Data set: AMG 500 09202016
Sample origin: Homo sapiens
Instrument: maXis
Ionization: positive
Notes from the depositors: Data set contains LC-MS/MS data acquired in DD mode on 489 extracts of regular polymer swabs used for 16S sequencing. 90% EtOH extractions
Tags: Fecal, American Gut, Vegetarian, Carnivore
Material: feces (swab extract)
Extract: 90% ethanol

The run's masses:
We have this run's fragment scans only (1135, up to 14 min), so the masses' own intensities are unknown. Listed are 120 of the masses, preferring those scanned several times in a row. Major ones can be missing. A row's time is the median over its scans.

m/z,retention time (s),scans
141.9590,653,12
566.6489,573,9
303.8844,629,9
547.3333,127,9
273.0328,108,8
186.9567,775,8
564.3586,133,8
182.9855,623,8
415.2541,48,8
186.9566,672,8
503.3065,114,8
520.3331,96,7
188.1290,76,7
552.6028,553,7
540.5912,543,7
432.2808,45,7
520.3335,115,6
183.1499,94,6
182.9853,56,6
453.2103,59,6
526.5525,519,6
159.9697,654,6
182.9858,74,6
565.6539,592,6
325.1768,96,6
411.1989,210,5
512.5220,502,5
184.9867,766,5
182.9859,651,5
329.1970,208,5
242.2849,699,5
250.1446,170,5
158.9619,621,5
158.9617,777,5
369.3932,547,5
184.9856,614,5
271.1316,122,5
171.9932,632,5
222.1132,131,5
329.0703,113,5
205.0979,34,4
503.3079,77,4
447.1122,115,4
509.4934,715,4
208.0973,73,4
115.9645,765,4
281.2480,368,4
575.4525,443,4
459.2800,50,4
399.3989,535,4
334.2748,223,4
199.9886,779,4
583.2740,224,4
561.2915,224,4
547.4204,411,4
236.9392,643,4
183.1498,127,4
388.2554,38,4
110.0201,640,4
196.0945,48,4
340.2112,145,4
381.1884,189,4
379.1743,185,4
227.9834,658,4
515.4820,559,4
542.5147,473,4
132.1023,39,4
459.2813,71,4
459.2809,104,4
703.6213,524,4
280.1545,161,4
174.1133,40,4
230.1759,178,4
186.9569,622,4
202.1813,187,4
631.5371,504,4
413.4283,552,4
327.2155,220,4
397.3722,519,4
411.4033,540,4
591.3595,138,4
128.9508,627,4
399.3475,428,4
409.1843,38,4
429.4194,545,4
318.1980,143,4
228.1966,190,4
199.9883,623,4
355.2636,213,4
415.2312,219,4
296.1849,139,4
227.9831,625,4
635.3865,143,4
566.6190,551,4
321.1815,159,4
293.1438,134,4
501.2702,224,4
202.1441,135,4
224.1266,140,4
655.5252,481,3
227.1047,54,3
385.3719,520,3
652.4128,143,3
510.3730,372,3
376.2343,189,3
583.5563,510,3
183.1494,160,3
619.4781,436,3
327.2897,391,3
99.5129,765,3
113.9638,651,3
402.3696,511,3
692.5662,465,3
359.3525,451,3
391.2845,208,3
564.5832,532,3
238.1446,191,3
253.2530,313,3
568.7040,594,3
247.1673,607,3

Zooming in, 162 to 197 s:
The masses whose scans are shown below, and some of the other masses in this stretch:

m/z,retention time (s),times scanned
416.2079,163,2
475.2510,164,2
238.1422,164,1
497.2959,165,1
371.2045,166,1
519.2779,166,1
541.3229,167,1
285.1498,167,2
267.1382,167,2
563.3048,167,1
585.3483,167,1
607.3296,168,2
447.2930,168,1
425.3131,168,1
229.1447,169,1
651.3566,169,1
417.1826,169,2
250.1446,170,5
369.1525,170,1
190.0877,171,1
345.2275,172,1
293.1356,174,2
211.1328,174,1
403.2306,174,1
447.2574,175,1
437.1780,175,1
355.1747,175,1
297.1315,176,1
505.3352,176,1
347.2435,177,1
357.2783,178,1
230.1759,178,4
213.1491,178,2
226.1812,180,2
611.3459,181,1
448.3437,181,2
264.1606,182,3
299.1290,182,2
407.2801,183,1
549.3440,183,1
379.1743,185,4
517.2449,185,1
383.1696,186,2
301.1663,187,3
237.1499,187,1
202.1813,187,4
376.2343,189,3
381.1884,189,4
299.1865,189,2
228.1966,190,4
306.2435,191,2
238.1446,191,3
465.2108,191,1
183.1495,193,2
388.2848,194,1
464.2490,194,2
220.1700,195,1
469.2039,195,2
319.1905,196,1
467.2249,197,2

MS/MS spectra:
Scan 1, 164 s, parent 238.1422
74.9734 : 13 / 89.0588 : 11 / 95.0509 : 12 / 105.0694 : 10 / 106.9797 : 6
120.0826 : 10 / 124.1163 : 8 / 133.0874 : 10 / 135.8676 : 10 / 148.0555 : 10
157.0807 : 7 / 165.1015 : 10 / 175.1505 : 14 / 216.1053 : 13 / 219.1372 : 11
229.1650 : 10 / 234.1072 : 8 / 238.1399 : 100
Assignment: Ion formula C11H21NNaO3+; adduct and structure open. Another ion of the same compound would help confirm this.

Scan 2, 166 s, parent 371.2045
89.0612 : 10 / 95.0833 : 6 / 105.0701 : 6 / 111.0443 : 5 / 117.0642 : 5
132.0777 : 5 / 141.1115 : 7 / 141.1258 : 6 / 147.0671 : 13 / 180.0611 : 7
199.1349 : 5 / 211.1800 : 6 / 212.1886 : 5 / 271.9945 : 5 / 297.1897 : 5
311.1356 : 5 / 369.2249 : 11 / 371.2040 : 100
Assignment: Low-mass fragments fit 111.0443 C6H7O2+, 105.0701 C8H9+.

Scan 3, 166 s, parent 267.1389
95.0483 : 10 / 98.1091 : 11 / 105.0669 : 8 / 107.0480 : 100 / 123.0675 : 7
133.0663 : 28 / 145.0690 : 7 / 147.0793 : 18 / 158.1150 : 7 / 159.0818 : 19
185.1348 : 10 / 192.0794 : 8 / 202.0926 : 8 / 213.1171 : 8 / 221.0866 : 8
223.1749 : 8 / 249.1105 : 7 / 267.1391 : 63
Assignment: Ion formula C18H19O2+; adduct and structure open. Confidence 0.99.
Fragment ions: 95.0483 = C6H7O+ | 107.0480 = C7H7O+ | 147.0793 = C10H11O+ | 267.1391 = C18H19O2+ precursor
Possible structures for C18H22O4 [M+H-2H2O]+ (probability): Enterodiol, OCC(Cc1cccc(O)c1)C(CO)Cc1cccc(O)c1, p=0.26 | other, p=0.74

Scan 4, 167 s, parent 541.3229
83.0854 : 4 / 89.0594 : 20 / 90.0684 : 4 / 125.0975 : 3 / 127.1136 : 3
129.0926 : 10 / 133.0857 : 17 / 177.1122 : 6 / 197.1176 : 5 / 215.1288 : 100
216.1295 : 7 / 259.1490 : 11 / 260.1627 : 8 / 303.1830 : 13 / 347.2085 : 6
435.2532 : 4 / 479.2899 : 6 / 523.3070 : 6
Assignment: Likely formula C25H48O12 ([M+H]+, ion C25H49O12+). Confidence 0.93.
Fragment ions: 89.0594 = C4H9O2+ | 133.0857 = C6H13O3+ | 177.1122 = C8H17O4+ | 197.1176 = C11H17O3+ | 215.1288 = C11H19O4+ | 259.1490 = C20H19+ | 523.3070 = C25H47O11+ (loss of H2O)
Possible structures for C25H48O12 [M+H]+ (probability): O=C(O)CCCCCCCC(=O)OCCOCCOCCOCCOCCOCCOCCOCCO (in silico), p=0.19 | other, p=0.81

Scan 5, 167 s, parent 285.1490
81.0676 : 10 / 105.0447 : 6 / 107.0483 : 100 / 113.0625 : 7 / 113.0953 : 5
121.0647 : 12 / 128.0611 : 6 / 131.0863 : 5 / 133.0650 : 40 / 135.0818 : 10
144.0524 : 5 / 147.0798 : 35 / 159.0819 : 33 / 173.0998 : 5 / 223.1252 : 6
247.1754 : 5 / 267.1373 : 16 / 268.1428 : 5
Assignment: Tentatively Enterodiol, OCC(Cc1cccc(O)c1)C(CO)Cc1cccc(O)c1 (C18H22O4, [M+H-H2O]+). Confidence 0.63.
Fragment ions: 107.0483 = C7H7O+ | 113.0953 = C7H13O+ | 121.0647 = C8H9O+ | 131.0863 = C10H11+ | 133.0650 = C9H9O+ | 147.0798 = C10H11O+ | 267.1373 = C18H19O2+ (loss of H2O)
Possible structures (probability): Enterodiol, OCC(Cc1cccc(O)c1)C(CO)Cc1cccc(O)c1 as [M+H-H2O]+, p=0.63 | Oc1cccc(CC2COCC2Cc2cccc(O)c2)c1 as [M+H]+, p=0.21 | other, p=0.16

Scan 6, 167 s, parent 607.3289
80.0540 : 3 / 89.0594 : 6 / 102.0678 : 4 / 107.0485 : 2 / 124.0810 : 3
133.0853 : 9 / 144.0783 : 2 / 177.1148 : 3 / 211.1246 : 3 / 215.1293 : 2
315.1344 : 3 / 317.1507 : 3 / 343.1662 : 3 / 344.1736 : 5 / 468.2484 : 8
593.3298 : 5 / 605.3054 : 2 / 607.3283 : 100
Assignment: Tentative composition C27H52NaO13+. Another ion of the same compound would help confirm this.

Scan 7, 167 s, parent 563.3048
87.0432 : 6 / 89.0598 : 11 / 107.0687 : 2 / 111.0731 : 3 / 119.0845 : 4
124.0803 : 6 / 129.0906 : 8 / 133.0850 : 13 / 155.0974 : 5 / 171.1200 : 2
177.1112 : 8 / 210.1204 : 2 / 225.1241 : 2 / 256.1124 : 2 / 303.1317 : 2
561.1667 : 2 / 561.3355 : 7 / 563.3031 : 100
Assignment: Comes out with scan 4, and together they fit one molecule, C25H48O12, as [M+H]+ there and [M+Na]+ here. That would make the ion C25H48NaO12+.
Fragment ions: 87.0432 = C4H7O2+ | 89.0598 = C4H9O2+ | 119.0845 = C9H11+ | 129.0906 = C7H13O2+ | 133.0850 = C6H13O3+ | 177.1112 = C8H17O4+ | 563.3031 = C25H48NaO12+ precursor

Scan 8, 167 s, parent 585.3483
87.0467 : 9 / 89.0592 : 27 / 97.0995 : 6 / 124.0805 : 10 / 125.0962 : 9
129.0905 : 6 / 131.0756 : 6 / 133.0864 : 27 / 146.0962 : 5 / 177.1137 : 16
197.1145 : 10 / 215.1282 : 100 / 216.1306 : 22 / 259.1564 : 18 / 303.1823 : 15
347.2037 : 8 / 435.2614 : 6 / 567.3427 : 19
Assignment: Likely formula C27H52O13 ([M+H]+, ion C27H53O13+). A better scan would help confirm this. Confidence 0.88.
Fragment ions: 89.0592 = C4H9O2+ | 125.0962 = C8H13O+ | 129.0905 = C7H13O2+ | 133.0864 = C6H13O3+ | 215.1282 = C11H19O4+ | 347.2037 = C17H31O7+ | 435.2614 = C21H39O9+
Possible structures for C27H52O13 [M+H]+ (probability): O=C(O)CCCCCCCC(=O)OCCOCCOCCOCCOCCOCCOCCOCCOCCO (in silico), p=0.07 | O=C(CCCCCCCC(=O)OCCOCCOCCOCCOCCO)OCCOCCOCCOCCO (in silico), p=0.07 | other, p=0.86

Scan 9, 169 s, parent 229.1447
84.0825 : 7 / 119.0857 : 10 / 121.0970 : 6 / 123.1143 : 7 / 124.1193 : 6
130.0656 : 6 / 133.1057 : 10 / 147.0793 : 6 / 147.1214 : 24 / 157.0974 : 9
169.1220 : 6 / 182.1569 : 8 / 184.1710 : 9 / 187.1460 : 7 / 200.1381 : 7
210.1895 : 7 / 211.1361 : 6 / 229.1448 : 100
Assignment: Losses from the precursor: C2H4O2 to 169.1220. Low-mass fragments fit 130.0656 C9H8N+. Commonly read as 130.0656 (indole methylene), though other structures fit.

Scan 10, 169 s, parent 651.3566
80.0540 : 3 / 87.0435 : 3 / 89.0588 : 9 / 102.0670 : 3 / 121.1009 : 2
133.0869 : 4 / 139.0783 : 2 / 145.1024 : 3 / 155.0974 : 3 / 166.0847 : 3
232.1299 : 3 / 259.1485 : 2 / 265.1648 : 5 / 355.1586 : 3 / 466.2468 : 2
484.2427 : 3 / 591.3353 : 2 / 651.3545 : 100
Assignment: Ion formula C29H56NaO14+; adduct and structure open. Another ion of the same compound would help confirm this.

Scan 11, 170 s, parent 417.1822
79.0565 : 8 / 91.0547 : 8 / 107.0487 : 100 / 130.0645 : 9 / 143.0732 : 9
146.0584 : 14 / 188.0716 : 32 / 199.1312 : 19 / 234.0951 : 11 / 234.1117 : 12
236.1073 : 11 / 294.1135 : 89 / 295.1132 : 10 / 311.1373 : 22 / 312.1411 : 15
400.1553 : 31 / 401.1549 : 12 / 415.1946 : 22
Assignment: Likely formula C25H24N2O4 ([M+H]+, ion C25H25N2O4+). Confidence 0.87.
Fragment ions: 91.0547 = C7H7+ | 107.0487 = C7H7O+ | 130.0645 = C9H8N+ | 188.0716 = C11H10NO2+ | 234.1117 = C13H16NO3+ | 236.1073 = C16H14NO+ | 294.1135 = C18H16NO3+ | 295.1132 = C22H15O+ | 311.1373 = C18H19N2O3+ | 400.1553 = C25H22NO4+ (loss of NH3)

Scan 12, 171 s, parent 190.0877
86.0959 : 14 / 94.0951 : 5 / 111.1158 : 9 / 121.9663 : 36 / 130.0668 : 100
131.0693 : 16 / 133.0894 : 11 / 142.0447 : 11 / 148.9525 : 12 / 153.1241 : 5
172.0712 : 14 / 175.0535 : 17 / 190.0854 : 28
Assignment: Likely formula C11H11NO2 ([M+H]+, ion C11H12NO2+). Much of the strong signal is not assigned to this ion.

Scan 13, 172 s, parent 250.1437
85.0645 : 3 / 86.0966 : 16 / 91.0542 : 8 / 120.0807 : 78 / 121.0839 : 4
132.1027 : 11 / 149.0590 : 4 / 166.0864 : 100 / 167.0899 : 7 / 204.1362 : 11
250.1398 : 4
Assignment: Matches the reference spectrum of 2-pentanamido-3-phenylpropanoic acid. Formula C14H19NO3, ion [M+H]+, structure CCCCC(=O)NC(Cc1ccccc1)C(=O)O.
Fragment ions: 85.0645 = C5H9O+ | 86.0966 = C5H12N+ | 91.0542 = C7H7+ benzyl/tropylium | 120.0807 = C8H10N+ phenylalanine immonium | 132.1027 = C6H14NO2+ | 149.0590 = C9H9O2+ | 166.0864 = C9H12NO2+ (loss of C5H8O)

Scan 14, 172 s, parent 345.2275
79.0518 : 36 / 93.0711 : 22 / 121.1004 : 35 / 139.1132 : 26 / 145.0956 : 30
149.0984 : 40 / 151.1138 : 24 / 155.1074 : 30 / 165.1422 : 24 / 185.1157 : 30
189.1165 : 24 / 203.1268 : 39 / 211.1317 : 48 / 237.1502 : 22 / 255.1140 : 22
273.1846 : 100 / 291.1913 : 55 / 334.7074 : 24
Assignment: Low-mass fragments fit 155.1074 C9H15O2+, 121.1004 C9H13+.

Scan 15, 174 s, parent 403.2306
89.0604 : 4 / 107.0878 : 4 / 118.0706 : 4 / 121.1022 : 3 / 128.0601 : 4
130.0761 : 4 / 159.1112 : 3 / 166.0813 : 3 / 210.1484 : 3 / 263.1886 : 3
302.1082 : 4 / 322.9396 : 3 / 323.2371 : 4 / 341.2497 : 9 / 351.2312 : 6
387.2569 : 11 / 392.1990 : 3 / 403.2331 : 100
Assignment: Low-mass fragments fit 89.0604 C4H9O2+. Commonly read as 89.0604 (polyethylene glycol unit), though other structures fit.

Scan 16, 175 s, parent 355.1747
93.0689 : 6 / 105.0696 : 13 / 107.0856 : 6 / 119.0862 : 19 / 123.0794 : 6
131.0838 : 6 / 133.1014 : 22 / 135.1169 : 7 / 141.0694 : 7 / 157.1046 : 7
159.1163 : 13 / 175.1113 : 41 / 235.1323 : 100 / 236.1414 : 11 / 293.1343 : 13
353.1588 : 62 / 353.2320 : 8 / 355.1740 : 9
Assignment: Likely formula C18H26O7 ([M+H]+, ion C18H27O7+). Confidence 0.88.
Fragment ions: 93.0689 = C7H9+ | 105.0696 = C8H9+ | 107.0856 = C8H11+ | 119.0862 = C9H11+ | 123.0794 = C8H11O+ | 133.1014 = C10H13+ | 135.1169 = C10H15+ | 141.0694 = C11H9+ | 159.1163 = C12H15+ | 175.1113 = C12H15O+ | 235.1323 = C14H19O3+ | 236.1414 = C14H20O3+• | 355.1740 = C18H27O7+ precursor
Possible structures for C18H26O7 [M+H]+ (probability): CC(=O)OCC(OC(C)=O)C(OC(C)=O)C1CC(C)=C(C)CC1C=O, p=0.19 | other, p=0.81

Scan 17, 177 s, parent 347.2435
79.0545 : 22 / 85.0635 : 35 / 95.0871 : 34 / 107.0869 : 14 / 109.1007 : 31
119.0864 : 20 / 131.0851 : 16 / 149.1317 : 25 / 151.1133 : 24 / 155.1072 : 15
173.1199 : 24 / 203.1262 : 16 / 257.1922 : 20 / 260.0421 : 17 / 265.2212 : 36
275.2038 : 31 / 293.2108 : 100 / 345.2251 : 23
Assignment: Likely formula C18H34O6 ([M+H]+, ion C18H35O6+).

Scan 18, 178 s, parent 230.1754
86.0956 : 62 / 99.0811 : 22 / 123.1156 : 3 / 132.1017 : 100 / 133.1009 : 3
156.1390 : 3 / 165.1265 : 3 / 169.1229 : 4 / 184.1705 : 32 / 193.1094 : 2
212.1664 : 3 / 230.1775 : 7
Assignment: Likely formula C12H23NO3 ([M+H]+, ion C12H24NO3+). Confidence 0.98.
Fragment ions: 86.0956 = C5H12N+ | 99.0811 = C6H11O+ | 132.1017 = C6H14NO2+ (loss of C6H10O) | 184.1705 = C11H22NO+ (loss of CH2O2)

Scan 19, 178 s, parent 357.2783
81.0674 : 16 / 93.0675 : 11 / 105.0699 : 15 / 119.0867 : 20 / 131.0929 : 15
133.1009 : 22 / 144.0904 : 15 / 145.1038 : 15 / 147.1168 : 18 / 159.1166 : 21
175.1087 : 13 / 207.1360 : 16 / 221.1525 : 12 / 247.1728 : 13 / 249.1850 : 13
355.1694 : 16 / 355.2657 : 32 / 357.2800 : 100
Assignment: Ion formula C24H37O2+; adduct and structure open.

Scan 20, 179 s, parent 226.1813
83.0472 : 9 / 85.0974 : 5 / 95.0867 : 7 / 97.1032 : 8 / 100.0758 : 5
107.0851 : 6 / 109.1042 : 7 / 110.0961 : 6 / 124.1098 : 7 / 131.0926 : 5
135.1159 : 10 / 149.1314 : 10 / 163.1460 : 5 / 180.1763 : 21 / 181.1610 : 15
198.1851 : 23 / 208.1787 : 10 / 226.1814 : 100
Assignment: Tentative composition C13H24NO2+.

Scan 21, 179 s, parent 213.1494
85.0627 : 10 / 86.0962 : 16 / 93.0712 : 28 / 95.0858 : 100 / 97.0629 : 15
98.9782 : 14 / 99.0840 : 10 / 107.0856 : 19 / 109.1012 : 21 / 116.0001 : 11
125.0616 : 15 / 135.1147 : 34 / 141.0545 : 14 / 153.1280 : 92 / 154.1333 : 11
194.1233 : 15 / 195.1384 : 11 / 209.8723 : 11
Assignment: Losses from the precursor: H2O to 195.1384, C2H4O2 to 153.1280. Low-mass fragments fit 153.1280 C10H17O+, 109.1012 C8H13+, 107.0856 C8H11+, 95.0858 C7H11+.

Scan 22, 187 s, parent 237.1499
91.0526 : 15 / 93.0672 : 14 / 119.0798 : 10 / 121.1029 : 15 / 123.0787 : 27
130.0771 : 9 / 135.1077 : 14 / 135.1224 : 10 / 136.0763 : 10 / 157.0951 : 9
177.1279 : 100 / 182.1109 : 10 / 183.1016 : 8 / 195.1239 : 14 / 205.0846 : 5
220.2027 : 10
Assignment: Ion formula C14H21O3+; adduct and structure open. A better scan would help confirm this.

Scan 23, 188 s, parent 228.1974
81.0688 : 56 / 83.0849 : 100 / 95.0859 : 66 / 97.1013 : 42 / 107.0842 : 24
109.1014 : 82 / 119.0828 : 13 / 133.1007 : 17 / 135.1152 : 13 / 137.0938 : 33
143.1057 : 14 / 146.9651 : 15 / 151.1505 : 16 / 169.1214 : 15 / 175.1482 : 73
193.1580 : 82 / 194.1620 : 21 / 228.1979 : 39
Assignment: Ion formula C13H26NO2+; adduct and structure open. Confidence 1.00.
Fragment ions: 81.0688 = C6H9+ | 83.0849 = C6H11+ | 95.0859 = C7H11+ | 97.1013 = C7H13+ | 109.1014 = C8H13+ | 133.1007 = C10H13+ | 143.1057 = C8H15O2+ (loss of C5H11N) | 169.1214 = C10H17O2+ (loss of C3H9N) | 175.1482 = C13H19+ (loss of 2 H2O + NH3) | 193.1580 = C13H21O+ (loss of H2O + NH3) | 228.1979 = C13H26NO2+ precursor

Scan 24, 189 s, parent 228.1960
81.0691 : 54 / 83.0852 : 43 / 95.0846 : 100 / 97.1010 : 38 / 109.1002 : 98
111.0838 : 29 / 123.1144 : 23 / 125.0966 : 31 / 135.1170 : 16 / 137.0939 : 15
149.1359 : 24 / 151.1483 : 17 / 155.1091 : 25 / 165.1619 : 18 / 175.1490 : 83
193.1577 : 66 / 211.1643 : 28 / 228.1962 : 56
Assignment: Ion formula C13H26NO2+; adduct and structure open. Confidence 1.00.
Fragment ions: 81.0691 = C6H9+ | 83.0852 = C6H11+ | 95.0846 = C7H11+ | 97.1010 = C7H13+ | 109.1002 = C8H13+ | 125.0966 = C8H13O+ | 135.1170 = C10H15+ | 151.1483 = C11H19+ (loss of C2H7NO2) | 175.1490 = C13H19+ (loss of 2 H2O + NH3) | 193.1577 = C13H21O+ (loss of H2O + NH3) | 228.1962 = C13H26NO2+ precursor

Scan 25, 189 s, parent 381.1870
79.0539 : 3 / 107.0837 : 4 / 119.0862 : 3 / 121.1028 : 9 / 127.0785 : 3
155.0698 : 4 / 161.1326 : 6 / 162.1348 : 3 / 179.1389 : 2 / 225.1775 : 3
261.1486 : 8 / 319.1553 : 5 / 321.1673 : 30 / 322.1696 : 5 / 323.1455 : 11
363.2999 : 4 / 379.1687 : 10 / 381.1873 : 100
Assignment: Likely formula C18H30O7 ([M+Na]+, ion C18H30NaO7+). A better scan would help confirm this. Confidence 0.92.
Fragment ions: 79.0539 = C6H7+ | 119.0862 = C9H11+ | 155.0698 = C8H11O3+ | 161.1326 = C12H17+ | 261.1486 = C16H21O3+ | 321.1673 = C16H26NaO5+ (loss of C2H4O2) | 323.1455 = C15H24NaO6+ (loss of C3H6O) | 381.1873 = C18H30NaO7+ precursor
Possible structures for C18H30O7 [M+Na]+ (probability): 2-[6-(2,4-diacetyloxybutyl)-3-methyloxan-2-yl]ethyl acetate, CC(=O)OCCC(CC1CCC(C)C(CCOC(C)=O)O1)OC(C)=O, p=0.14 | other, p=0.86

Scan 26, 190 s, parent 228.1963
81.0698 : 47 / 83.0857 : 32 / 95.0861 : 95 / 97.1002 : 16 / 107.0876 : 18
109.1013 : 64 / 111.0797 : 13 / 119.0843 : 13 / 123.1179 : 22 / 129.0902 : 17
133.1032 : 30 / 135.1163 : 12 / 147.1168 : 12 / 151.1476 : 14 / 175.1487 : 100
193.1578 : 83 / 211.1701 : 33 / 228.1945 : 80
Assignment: Ion formula C13H26NO2+; adduct and structure open. Confidence 1.00.
Fragment ions: 81.0698 = C6H9+ | 83.0857 = C6H11+ | 95.0861 = C7H11+ | 97.1002 = C7H13+ | 109.1013 = C8H13+ | 111.0797 = C7H11O+ | 119.0843 = C9H11+ | 129.0902 = C7H13O2+ (loss of C6H13N) | 135.1163 = C10H15+ | 147.1168 = C11H15+ | 151.1476 = C11H19+ (loss of C2H7NO2) | 175.1487 = C13H19+ (loss of 2 H2O + NH3) | 193.1578 = C13H21O+ (loss of H2O + NH3) | 211.1701 = C13H23O2+ (loss of NH3) | 228.1945 = C13H26NO2+ precursor

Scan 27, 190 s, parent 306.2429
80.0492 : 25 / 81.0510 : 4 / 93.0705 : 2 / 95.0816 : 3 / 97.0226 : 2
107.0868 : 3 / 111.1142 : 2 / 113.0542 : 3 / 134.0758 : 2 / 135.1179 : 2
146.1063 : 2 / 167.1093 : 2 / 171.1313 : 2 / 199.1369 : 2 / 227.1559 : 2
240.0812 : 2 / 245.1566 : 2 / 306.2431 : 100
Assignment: Ion formula C19H32NO2+; adduct and structure open. Confidence 0.97.
Fragment ions: 80.0492 = C5H6N+ | 93.0705 = C7H9+ | 306.2431 = C19H32NO2+ precursor

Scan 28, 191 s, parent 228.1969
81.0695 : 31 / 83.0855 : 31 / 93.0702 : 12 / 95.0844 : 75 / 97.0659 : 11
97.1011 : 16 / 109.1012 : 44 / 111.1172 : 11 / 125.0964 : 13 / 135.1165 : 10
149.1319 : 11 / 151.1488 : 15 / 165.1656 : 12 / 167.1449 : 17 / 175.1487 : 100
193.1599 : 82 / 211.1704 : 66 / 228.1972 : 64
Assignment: Ion formula C13H26NO2+; adduct and structure open. Confidence 1.00.
Fragment ions: 81.0695 = C6H9+ | 83.0855 = C6H11+ | 93.0702 = C7H9+ | 95.0844 = C7H11+ | 97.1011 = C7H13+ | 109.1012 = C8H13+ | 111.1172 = C8H15+ | 125.0964 = C8H13O+ | 135.1165 = C10H15+ | 149.1319 = C11H17+ | 151.1488 = C11H19+ (loss of C2H7NO2) | 175.1487 = C13H19+ (loss of 2 H2O + NH3) | 211.1704 = C13H23O2+ (loss of NH3) | 228.1972 = C13H26NO2+ precursor

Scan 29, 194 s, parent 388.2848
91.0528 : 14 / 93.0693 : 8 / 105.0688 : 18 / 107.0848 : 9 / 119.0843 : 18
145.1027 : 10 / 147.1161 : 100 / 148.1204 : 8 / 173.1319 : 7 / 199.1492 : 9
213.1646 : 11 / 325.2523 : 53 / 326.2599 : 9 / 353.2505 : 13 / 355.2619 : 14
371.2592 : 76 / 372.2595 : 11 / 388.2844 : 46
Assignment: Ion formula C24H38NO3+; adduct and structure open. Confidence 1.00.
Fragment ions: 93.0693 = C7H9+ | 105.0688 = C8H9+ | 107.0848 = C8H11+ | 119.0843 = C9H11+ | 147.1161 = C11H15+ | 173.1319 = C13H17+ | 199.1492 = C15H19+ | 213.1646 = C16H21+ | 325.2523 = C23H33O+ (loss of CH5NO2) | 371.2592 = C24H35O3+ (loss of NH3) | 388.2844 = C24H38NO3+ precursor

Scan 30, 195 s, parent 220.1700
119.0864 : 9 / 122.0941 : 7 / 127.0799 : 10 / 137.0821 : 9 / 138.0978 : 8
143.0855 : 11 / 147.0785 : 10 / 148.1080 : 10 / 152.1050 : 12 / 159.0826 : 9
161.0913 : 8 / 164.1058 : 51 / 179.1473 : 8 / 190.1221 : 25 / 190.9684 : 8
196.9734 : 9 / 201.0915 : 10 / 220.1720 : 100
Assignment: Losses from the precursor: C4H8 to 164.1058. Low-mass fragments fit 119.0864 C9H11+. Formula candidates: C14H22NO+ 0.33.

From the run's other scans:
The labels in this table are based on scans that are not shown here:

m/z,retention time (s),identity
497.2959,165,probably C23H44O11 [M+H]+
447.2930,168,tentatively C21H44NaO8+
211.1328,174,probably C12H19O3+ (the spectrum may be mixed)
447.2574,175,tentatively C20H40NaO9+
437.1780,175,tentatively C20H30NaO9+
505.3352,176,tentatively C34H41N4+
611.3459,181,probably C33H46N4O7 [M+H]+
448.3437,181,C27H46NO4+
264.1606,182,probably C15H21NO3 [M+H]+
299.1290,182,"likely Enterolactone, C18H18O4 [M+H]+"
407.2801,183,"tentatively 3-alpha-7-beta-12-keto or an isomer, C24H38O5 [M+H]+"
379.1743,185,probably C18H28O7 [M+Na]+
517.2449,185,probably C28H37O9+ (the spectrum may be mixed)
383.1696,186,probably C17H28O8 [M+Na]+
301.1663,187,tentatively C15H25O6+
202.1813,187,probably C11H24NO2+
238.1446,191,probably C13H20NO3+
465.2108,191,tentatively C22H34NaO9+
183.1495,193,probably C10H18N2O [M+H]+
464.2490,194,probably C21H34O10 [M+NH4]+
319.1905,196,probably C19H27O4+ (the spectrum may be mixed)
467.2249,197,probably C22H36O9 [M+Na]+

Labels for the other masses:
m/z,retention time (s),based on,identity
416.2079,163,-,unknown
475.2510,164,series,"probably an ethoxylated polymer, in a series with steps of C2H4O"
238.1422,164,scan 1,probably C11H21NNaO3+
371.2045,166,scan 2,unknown
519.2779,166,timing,probably [M+Na]+ of the molecule that gives 497.2959 (C23H44O11)
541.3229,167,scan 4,probably C25H48O12 [M+H]+
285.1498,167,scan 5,"tentatively Enterodiol, C18H22O4 [M+H-H2O]+"
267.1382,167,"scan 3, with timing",probably [M+H-2H2O]+ of the molecule that gives 285.1498 (tentatively Enterodiol)
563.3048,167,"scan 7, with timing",probably [M+Na]+ of the molecule that gives 541.3229 (C25H48O12)
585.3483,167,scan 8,probably C27H52O13 [M+H]+
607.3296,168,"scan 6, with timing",probably [M+Na]+ of the molecule that gives 585.3483 (C27H52O13)
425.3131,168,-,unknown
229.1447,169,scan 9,unknown
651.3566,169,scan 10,"probably C29H56NaO14+, in a PEG-type series, so probably a contaminant"
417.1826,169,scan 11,probably C25H24N2O4 [M+H]+
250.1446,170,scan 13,"putatively 2-pentanamido-3-phenylpropanoic acid, C14H19NO3 [M+H]+"
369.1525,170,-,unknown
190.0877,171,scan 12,probably C11H11NO2 [M+H]+ (the spectrum may be mixed)
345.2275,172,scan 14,unknown
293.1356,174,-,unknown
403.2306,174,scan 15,unknown
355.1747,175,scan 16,probably C18H26O7 [M+H]+
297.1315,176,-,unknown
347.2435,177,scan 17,probably C18H34O6 [M+H]+
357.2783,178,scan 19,probably C24H37O2+
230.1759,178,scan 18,probably C12H23NO3 [M+H]+
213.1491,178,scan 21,unknown
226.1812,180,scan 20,tentatively C13H24NO2+
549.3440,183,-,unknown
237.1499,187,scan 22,probably C14H21O3+
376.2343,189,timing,probably [M+NH4]+ of the molecule that gives 381.1884 (C18H30O7)
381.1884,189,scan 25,probably C18H30O7 [M+Na]+
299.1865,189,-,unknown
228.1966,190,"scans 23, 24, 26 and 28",C13H26NO2+
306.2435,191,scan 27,C19H32NO2+
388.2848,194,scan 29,C24H38NO3+
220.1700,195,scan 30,unknown
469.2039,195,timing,probably [M+Na]+ of the molecule that gives 464.2490 (C21H34O10)

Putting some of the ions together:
- At 165 s, 2 masses probably come from one molecule, C23H44O11: 497.2959 [M+H]+ and 519.2779 [M+Na]+.
- At 167 s, 2 masses probably come from one molecule, C25H48O12: 541.3229 [M+H]+ and 563.3048 [M+Na]+.
- At 167 s, 2 masses probably come from one molecule, tentatively Enterodiol (C18H22O4): 285.1498 [M+H-H2O]+ and 267.1382 [M+H-2H2O]+.
- At 167 s, 2 masses probably come from one molecule, C27H52O13: 585.3483 [M+H]+ and 607.3296 [M+Na]+.
- At 189 s, 2 masses probably come from one molecule, C18H30O7: 381.1884 [M+Na]+ and 376.2343 [M+NH4]+.
- At 194 s, 2 masses probably come from one molecule, C21H34O10: 464.2490 [M+NH4]+ and 469.2039 [M+Na]+.